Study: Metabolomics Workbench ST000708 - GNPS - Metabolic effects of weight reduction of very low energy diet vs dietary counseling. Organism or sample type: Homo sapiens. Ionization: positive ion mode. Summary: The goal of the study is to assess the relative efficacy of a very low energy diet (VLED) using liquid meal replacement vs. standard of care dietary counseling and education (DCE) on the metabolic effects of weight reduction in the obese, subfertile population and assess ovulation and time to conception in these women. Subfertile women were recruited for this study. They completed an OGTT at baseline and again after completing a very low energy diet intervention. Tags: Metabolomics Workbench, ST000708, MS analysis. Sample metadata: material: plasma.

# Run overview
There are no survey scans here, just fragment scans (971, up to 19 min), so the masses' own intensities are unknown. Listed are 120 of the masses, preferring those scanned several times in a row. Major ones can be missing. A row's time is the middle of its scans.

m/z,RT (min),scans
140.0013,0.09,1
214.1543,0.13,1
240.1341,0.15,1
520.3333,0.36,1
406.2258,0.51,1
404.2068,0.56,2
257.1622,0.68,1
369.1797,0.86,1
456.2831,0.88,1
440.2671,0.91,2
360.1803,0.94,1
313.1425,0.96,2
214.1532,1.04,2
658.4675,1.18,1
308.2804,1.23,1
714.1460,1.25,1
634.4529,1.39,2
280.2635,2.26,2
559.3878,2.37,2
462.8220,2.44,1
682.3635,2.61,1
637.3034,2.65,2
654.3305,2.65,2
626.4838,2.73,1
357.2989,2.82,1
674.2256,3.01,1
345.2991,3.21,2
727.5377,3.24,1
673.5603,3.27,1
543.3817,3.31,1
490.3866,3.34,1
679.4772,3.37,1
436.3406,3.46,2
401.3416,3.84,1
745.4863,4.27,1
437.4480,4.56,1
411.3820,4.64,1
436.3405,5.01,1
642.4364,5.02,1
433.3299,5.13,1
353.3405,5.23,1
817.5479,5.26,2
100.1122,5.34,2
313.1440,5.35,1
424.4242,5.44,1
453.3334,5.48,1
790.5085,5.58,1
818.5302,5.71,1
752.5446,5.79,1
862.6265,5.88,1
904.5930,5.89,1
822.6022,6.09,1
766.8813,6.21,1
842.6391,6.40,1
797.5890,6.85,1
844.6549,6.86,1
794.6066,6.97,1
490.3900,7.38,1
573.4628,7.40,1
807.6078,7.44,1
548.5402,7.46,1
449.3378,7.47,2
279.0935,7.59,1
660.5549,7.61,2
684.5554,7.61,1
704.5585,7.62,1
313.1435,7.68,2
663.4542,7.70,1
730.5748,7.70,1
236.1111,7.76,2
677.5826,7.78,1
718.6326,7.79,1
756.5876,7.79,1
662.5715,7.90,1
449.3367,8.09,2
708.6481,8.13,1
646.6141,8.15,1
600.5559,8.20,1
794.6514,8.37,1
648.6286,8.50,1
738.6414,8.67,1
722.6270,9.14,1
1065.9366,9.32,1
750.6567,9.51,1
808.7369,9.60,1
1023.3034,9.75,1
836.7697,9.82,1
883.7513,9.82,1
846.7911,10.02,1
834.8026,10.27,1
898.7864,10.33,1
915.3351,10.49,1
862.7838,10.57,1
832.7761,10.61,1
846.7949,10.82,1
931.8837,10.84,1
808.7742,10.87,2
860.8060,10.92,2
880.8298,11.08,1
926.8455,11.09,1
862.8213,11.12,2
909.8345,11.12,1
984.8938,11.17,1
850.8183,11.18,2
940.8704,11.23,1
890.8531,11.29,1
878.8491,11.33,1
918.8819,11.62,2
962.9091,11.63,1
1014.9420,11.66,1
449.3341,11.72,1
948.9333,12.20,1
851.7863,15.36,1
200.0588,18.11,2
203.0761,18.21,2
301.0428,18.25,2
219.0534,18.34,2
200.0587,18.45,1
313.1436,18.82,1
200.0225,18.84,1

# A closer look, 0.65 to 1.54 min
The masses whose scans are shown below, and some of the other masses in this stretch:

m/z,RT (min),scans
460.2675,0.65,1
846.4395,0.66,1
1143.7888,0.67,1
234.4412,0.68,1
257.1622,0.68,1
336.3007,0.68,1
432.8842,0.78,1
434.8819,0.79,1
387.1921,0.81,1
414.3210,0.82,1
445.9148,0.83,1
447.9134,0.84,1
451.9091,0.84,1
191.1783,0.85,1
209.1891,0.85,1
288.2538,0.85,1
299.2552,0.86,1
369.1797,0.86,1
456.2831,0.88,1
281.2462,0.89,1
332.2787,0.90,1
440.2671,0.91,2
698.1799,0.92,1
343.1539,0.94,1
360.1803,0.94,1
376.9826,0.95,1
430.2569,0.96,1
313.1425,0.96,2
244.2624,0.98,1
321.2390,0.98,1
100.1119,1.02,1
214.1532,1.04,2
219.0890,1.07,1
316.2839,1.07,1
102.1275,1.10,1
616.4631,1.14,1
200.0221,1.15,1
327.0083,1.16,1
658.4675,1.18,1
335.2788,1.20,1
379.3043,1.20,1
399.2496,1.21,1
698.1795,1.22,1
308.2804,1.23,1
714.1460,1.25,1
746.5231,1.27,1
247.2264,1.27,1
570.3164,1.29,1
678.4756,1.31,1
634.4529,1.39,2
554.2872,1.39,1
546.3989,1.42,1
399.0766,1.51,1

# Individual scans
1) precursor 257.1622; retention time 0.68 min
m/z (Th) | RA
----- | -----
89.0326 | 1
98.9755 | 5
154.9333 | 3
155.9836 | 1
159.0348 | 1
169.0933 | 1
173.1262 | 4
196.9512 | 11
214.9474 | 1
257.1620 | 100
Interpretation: Composition C14H22N2NaO+; not identified further. This ion alone may not settle the call.

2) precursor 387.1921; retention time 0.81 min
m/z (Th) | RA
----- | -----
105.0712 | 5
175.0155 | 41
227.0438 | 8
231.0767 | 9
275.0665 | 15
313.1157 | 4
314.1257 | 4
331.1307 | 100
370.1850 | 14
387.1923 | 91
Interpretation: Ion formula probably C21H27N2O5+. This scan alone may not settle the call.

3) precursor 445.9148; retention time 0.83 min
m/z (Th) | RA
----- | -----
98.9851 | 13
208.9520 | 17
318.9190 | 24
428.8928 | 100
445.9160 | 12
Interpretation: Likely Tris(1,3-dichloro-2-propyl) phosphate, O=P(OC(CCl)CCl)(OC(CCl)CCl)OC(CCl)CCl (C9H15Cl6O4P, [M+NH4]+). Likely class: Organic phosphoric acids and derivatives.
Ranked candidates for C9H15Cl6O4P [M+NH4]+: Tris(1,3-dichloro-2-propyl) phosphate, O=P(OC(CCl)CCl)(OC(CCl)CCl)OC(CCl)CCl: 74% | tris(2,3-dichloropropyl) phosphate, O=P(OCC(Cl)CCl)(OCC(Cl)CCl)OCC(Cl)CCl: 7% | none of these: 19%
Peaks: 208.9520: C3H8Cl2O4P+ | 428.8928: C9H16Cl6O4P+ loss of NH3 | 445.9160: C9H19Cl6NO4P+ (precursor)

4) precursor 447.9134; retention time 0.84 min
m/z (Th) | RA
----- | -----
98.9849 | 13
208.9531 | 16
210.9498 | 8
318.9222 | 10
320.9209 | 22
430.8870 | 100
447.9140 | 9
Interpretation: Reads as inorganic or metal-containing ion.

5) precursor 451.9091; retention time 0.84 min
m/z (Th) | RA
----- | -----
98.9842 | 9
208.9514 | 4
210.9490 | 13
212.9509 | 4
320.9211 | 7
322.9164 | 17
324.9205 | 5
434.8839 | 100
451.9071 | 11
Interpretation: Reads as inorganic or metal-containing ion.

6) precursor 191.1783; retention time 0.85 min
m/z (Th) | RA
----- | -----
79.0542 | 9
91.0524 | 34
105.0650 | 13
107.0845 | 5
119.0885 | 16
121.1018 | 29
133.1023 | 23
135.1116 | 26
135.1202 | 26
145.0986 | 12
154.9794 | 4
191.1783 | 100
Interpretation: Composition C14H23+; not identified further. This scan alone may not settle the call.

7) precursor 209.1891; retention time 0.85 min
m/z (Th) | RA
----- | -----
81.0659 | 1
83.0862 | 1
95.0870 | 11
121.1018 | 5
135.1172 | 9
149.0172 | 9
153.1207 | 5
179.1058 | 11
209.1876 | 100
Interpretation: Fragments with one fitting formula: 135.1172 C10H15+, 121.1018 C9H13+, 83.0862 C6H11+. No confident formula. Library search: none.

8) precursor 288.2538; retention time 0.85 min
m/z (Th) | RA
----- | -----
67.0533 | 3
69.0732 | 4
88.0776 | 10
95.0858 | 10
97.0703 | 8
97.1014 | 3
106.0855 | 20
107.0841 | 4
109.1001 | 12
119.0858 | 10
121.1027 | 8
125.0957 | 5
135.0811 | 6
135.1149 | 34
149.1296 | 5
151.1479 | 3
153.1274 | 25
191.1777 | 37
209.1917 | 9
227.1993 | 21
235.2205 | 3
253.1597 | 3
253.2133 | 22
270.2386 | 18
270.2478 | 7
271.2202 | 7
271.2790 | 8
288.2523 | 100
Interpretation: Composition C16H34NO3+; not identified further. This scan alone may not settle the call.

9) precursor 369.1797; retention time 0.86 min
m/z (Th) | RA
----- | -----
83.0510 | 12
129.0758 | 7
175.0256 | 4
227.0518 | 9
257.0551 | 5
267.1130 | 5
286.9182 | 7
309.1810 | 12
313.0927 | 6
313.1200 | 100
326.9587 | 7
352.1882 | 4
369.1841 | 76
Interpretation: Ranked ion formulas (unconfirmed): C21H25N2O4+, score 0.41. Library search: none.

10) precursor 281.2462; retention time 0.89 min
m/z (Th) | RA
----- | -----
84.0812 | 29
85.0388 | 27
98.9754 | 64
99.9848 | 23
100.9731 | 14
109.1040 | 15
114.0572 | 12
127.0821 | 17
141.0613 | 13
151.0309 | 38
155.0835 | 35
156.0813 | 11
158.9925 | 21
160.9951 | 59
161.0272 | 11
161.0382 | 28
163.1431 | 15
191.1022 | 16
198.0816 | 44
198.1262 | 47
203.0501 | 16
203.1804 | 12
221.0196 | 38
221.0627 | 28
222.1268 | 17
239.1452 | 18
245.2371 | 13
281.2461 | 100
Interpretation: No confident formula. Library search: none.

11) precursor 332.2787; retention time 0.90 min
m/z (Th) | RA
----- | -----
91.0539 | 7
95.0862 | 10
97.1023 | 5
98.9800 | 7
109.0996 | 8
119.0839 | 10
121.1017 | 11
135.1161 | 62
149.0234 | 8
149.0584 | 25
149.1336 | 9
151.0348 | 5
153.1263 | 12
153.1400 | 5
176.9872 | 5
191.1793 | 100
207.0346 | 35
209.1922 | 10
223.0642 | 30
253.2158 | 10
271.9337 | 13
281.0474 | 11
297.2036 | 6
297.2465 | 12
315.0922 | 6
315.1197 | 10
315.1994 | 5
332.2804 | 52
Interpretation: Ion formula probably C18H38NO4+. This spectrum alone may not be enough to confirm it. Much of the strong signal is not assigned to this ion.

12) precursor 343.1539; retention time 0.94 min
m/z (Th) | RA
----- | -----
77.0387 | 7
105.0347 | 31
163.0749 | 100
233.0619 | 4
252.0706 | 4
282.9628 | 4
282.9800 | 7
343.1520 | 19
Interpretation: [M+H]+ of C20H22O5; best candidate, uncertain: Di(propylene glycol) dibenzoate, CC(COCC(C)OC(=O)c1ccccc1)OC(=O)c1ccccc1. This scan alone may not settle the call.
Ranked candidates for C20H22O5 [M+H]+: Di(propylene glycol) dibenzoate, CC(COCC(C)OC(=O)c1ccccc1)OC(=O)c1ccccc1: 66% | 3-(3-benzoyloxypropoxy)propyl benzoate, O=C(OCCCOCCCOC(=O)c1ccccc1)c1ccccc1: 9% | 2-(2-benzoyloxypropoxy)propyl benzoate, CC(COC(=O)c1ccccc1)OCC(C)OC(=O)c1ccccc1: 7% | none of these: 18%
Peaks: 77.0387: C6H5+ | 163.0749: C10H11O2+ loss of C10H12O3 | 343.1520: C20H23O5+ (precursor)

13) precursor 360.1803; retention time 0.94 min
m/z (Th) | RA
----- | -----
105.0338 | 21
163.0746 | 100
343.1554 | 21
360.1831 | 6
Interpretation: Appears at about the same time as scan 12, and the two masses fit one molecule, C20H22O5, as [M+H]+ there and [M+NH4]+ here. [M+NH4]+ of C20H22O5; a weak lead is Di(propylene glycol) dibenzoate, CC(COCC(C)OC(=O)c1ccccc1)OC(=O)c1ccccc1 or something close to it.
Ranked candidates for C20H22O5 [M+NH4]+: Di(propylene glycol) dibenzoate, CC(COCC(C)OC(=O)c1ccccc1)OC(=O)c1ccccc1: 40% | 3-(3-benzoyloxypropoxy)propyl benzoate, O=C(OCCCOCCCOC(=O)c1ccccc1)c1ccccc1: 8% | 2-(2-benzoyloxypropoxy)propyl benzoate, CC(COC(=O)c1ccccc1)OCC(C)OC(=O)c1ccccc1: 4% | 2-(1-benzoyloxypropan-2-yloxy)propyl benzoate, CC(COC(=O)c1ccccc1)OC(C)COC(=O)c1ccccc1: 3% | none of these: 45%
Peaks: 105.0338: C7H5O+ | 163.0746: C10H11O2+ loss of C10H15NO3 | 343.1554: C20H23O5+ loss of NH3 | 360.1831: C20H26NO5+ (precursor)

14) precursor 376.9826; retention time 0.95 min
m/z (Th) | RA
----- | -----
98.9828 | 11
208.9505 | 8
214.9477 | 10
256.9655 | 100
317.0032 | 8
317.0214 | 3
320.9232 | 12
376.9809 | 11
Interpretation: Reads as inorganic or metal-containing ion.

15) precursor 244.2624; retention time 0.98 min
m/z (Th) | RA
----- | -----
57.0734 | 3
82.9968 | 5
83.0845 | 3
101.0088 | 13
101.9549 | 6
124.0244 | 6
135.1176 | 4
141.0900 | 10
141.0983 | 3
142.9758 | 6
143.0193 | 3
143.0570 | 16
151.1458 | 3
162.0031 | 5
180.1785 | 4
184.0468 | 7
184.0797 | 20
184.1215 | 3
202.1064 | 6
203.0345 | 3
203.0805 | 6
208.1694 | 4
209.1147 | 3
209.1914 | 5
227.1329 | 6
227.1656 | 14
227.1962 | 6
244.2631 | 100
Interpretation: No confident formula. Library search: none.

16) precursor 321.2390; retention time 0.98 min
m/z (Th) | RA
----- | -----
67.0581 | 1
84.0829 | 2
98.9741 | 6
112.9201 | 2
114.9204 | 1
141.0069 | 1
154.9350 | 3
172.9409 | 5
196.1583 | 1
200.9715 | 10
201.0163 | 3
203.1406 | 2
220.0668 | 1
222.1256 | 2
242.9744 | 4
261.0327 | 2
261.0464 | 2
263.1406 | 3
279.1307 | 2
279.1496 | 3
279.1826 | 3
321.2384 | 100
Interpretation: Composition C18H34NaO3+; not identified further. This ion alone may not settle the call.

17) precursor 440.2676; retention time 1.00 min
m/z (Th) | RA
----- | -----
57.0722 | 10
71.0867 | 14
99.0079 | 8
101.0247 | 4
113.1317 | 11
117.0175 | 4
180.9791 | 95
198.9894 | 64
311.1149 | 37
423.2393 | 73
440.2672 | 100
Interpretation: Likely Docusate, CCCCC(CC)COC(=O)CC(C(=O)OCC(CC)CCCC)S(=O)(=O)O (C20H38O7S, [M+NH4]+). Likely class: Fatty Acyls.
Ranked candidates for C20H38O7S [M+NH4]+: Docusate, CCCCC(CC)COC(=O)CC(C(=O)OCC(CC)CCCC)S(=O)(=O)O: 77% | 1,4-dioctoxy-1,4-dioxobutane-2-sulfonic acid, CCCCCCCCOC(=O)CC(C(=O)OCCCCCCCC)S(=O)(=O)O: 4% | none of these: 19%
Peaks: 99.0079: C4H3O3+ | 113.1317: C8H17+ from *CC(CC)CCCC | 180.9791: C4H5O6S+ | 198.9894: C4H7O7S+ | 311.1149: C12H23O7S+ loss of C8H19N | 423.2393: C20H39O7S+ loss of NH3 | 440.2672: C20H42NO7S+ (precursor)

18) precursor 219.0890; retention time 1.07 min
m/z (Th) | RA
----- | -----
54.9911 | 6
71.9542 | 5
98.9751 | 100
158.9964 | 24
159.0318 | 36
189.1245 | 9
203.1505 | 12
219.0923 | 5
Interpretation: Reads as metal adduct ion.

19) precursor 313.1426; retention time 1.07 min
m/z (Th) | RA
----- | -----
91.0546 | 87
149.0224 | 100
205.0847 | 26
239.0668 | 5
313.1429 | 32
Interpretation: [M+H]+ of C19H20O4; probably Benzyl butyl phthalate, CCCCOC(=O)c1ccccc1C(=O)OCc1ccccc1 or a near isomer.
Ranked candidates for C19H20O4 [M+H]+: Benzyl butyl phthalate, CCCCOC(=O)c1ccccc1C(=O)OCc1ccccc1: 45% | none of these: 55%
Peaks: 91.0546: C7H7+ | 149.0224: C8H5O3+ loss of C11H16O | 205.0847: C12H13O3+ loss of C7H8O | 313.1429: C19H21O4+ (precursor)

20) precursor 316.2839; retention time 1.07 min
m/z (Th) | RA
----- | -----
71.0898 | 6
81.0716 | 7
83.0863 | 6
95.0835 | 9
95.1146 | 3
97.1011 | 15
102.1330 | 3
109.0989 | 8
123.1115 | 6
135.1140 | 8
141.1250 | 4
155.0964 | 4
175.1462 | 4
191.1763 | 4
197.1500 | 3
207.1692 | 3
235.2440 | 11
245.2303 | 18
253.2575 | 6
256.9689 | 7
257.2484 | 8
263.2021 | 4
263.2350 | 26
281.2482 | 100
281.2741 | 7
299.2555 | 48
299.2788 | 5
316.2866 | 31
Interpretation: [M+NH4]+ of C18H34O3; best candidate, uncertain: FA 18:1+1O, CCCCCCCCC1OC1CCCCCCCC(=O)O. This scan alone may not settle the call.
Ranked candidates for C18H34O3 [M+NH4]+: FA 18:1+1O, CCCCCCCCC1OC1CCCCCCCC(=O)O: 54% | 14-(3-ethyloxiran-2-yl)tetradecanoic acid, CCC1OC1CCCCCCCCCCCCCC(=O)O: 4% | 12-Oxooctadecanoic acid, CCCCCCC(=O)CCCCCCCCCCC(=O)O: 3% | none of these: 39%
Peaks: 83.0863: C6H11+ | 97.1011: C7H13+ | 257.2484: C16H33O2+ loss of C2H5NO | 281.2482: C18H33O2+ loss of H2O + NH3 | 316.2866: C18H38NO3+ (precursor)

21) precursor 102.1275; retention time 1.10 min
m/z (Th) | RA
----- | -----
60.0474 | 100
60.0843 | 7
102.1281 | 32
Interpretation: Ion formula probably C6H16N+.

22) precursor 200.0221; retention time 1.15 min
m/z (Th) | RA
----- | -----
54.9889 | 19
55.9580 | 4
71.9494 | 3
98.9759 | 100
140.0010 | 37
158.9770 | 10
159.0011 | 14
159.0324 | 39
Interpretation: Likely calcium adduct ion: CaC6H10NO4+.

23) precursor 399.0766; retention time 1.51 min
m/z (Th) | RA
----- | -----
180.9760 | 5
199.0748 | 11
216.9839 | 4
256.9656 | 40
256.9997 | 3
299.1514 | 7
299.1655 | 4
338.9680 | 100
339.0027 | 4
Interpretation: Reads as inorganic or metal-containing ion.

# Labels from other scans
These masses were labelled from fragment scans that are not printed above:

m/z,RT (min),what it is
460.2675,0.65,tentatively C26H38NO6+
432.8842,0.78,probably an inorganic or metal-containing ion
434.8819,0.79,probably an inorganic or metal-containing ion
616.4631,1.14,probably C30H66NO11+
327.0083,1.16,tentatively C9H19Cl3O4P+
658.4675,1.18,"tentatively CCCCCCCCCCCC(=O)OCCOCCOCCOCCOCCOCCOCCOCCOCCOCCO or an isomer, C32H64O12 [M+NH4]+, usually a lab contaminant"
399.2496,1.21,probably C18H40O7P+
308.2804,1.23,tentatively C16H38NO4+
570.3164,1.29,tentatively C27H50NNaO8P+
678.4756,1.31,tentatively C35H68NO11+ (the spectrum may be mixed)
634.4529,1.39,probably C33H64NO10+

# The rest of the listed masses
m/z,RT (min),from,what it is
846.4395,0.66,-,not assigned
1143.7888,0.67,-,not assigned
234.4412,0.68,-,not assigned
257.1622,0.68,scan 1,probably C14H22N2NaO+
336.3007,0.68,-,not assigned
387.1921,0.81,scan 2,tentatively C21H27N2O5+
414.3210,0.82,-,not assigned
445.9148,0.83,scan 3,"likely Tris(1,3-dichloro-2-propyl) phosphate, C9H15Cl6O4P [M+NH4]+, usually a lab contaminant"
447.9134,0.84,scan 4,probably an inorganic or metal-containing ion
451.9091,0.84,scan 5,probably an inorganic or metal-containing ion
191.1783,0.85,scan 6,probably C14H23+
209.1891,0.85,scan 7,not assigned
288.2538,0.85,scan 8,probably C16H34NO3+
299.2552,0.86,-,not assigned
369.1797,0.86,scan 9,not assigned
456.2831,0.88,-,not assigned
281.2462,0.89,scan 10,not assigned
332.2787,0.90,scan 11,tentatively C18H38NO4+ (the spectrum may be mixed)
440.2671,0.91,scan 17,"likely Docusate, C20H38O7S [M+NH4]+, usually a lab contaminant"
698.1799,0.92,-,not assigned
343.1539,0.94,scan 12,"tentatively Di(propylene glycol) dibenzoate, C20H22O5 [M+H]+, usually a lab contaminant"
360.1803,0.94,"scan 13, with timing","probably [M+NH4]+ of the molecule that gives 343.1539 (tentatively Di(propylene glycol) dibenzoate), usually a lab contaminant"
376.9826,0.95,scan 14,probably an inorganic or metal-containing ion
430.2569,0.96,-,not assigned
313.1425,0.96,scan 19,"likely Benzyl butyl phthalate or an isomer, C19H20O4 [M+H]+, usually a lab contaminant"
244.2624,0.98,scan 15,not assigned
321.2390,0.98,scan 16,probably C18H34NaO3+
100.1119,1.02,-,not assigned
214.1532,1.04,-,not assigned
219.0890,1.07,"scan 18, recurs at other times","probably a metal adduct ion (perhaps background, or a peak's tail)"
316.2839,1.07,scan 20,"tentatively FA 18:1+1O, C18H34O3 [M+NH4]+"
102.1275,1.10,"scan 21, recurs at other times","tentatively C6H16N+ (perhaps background, or a peak's tail)"
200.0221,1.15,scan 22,probably a calcium adduct ion
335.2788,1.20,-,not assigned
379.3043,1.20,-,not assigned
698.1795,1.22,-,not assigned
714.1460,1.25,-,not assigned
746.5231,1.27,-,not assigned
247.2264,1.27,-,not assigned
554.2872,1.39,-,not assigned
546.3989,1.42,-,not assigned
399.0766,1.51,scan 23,probably an inorganic or metal-containing ion

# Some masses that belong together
- At 0.94 min, 2 masses probably come from one molecule, tentatively Di(propylene glycol) dibenzoate (C20H22O5), usually a lab contaminant: 343.1539 [M+H]+ and 360.1803 [M+NH4]+.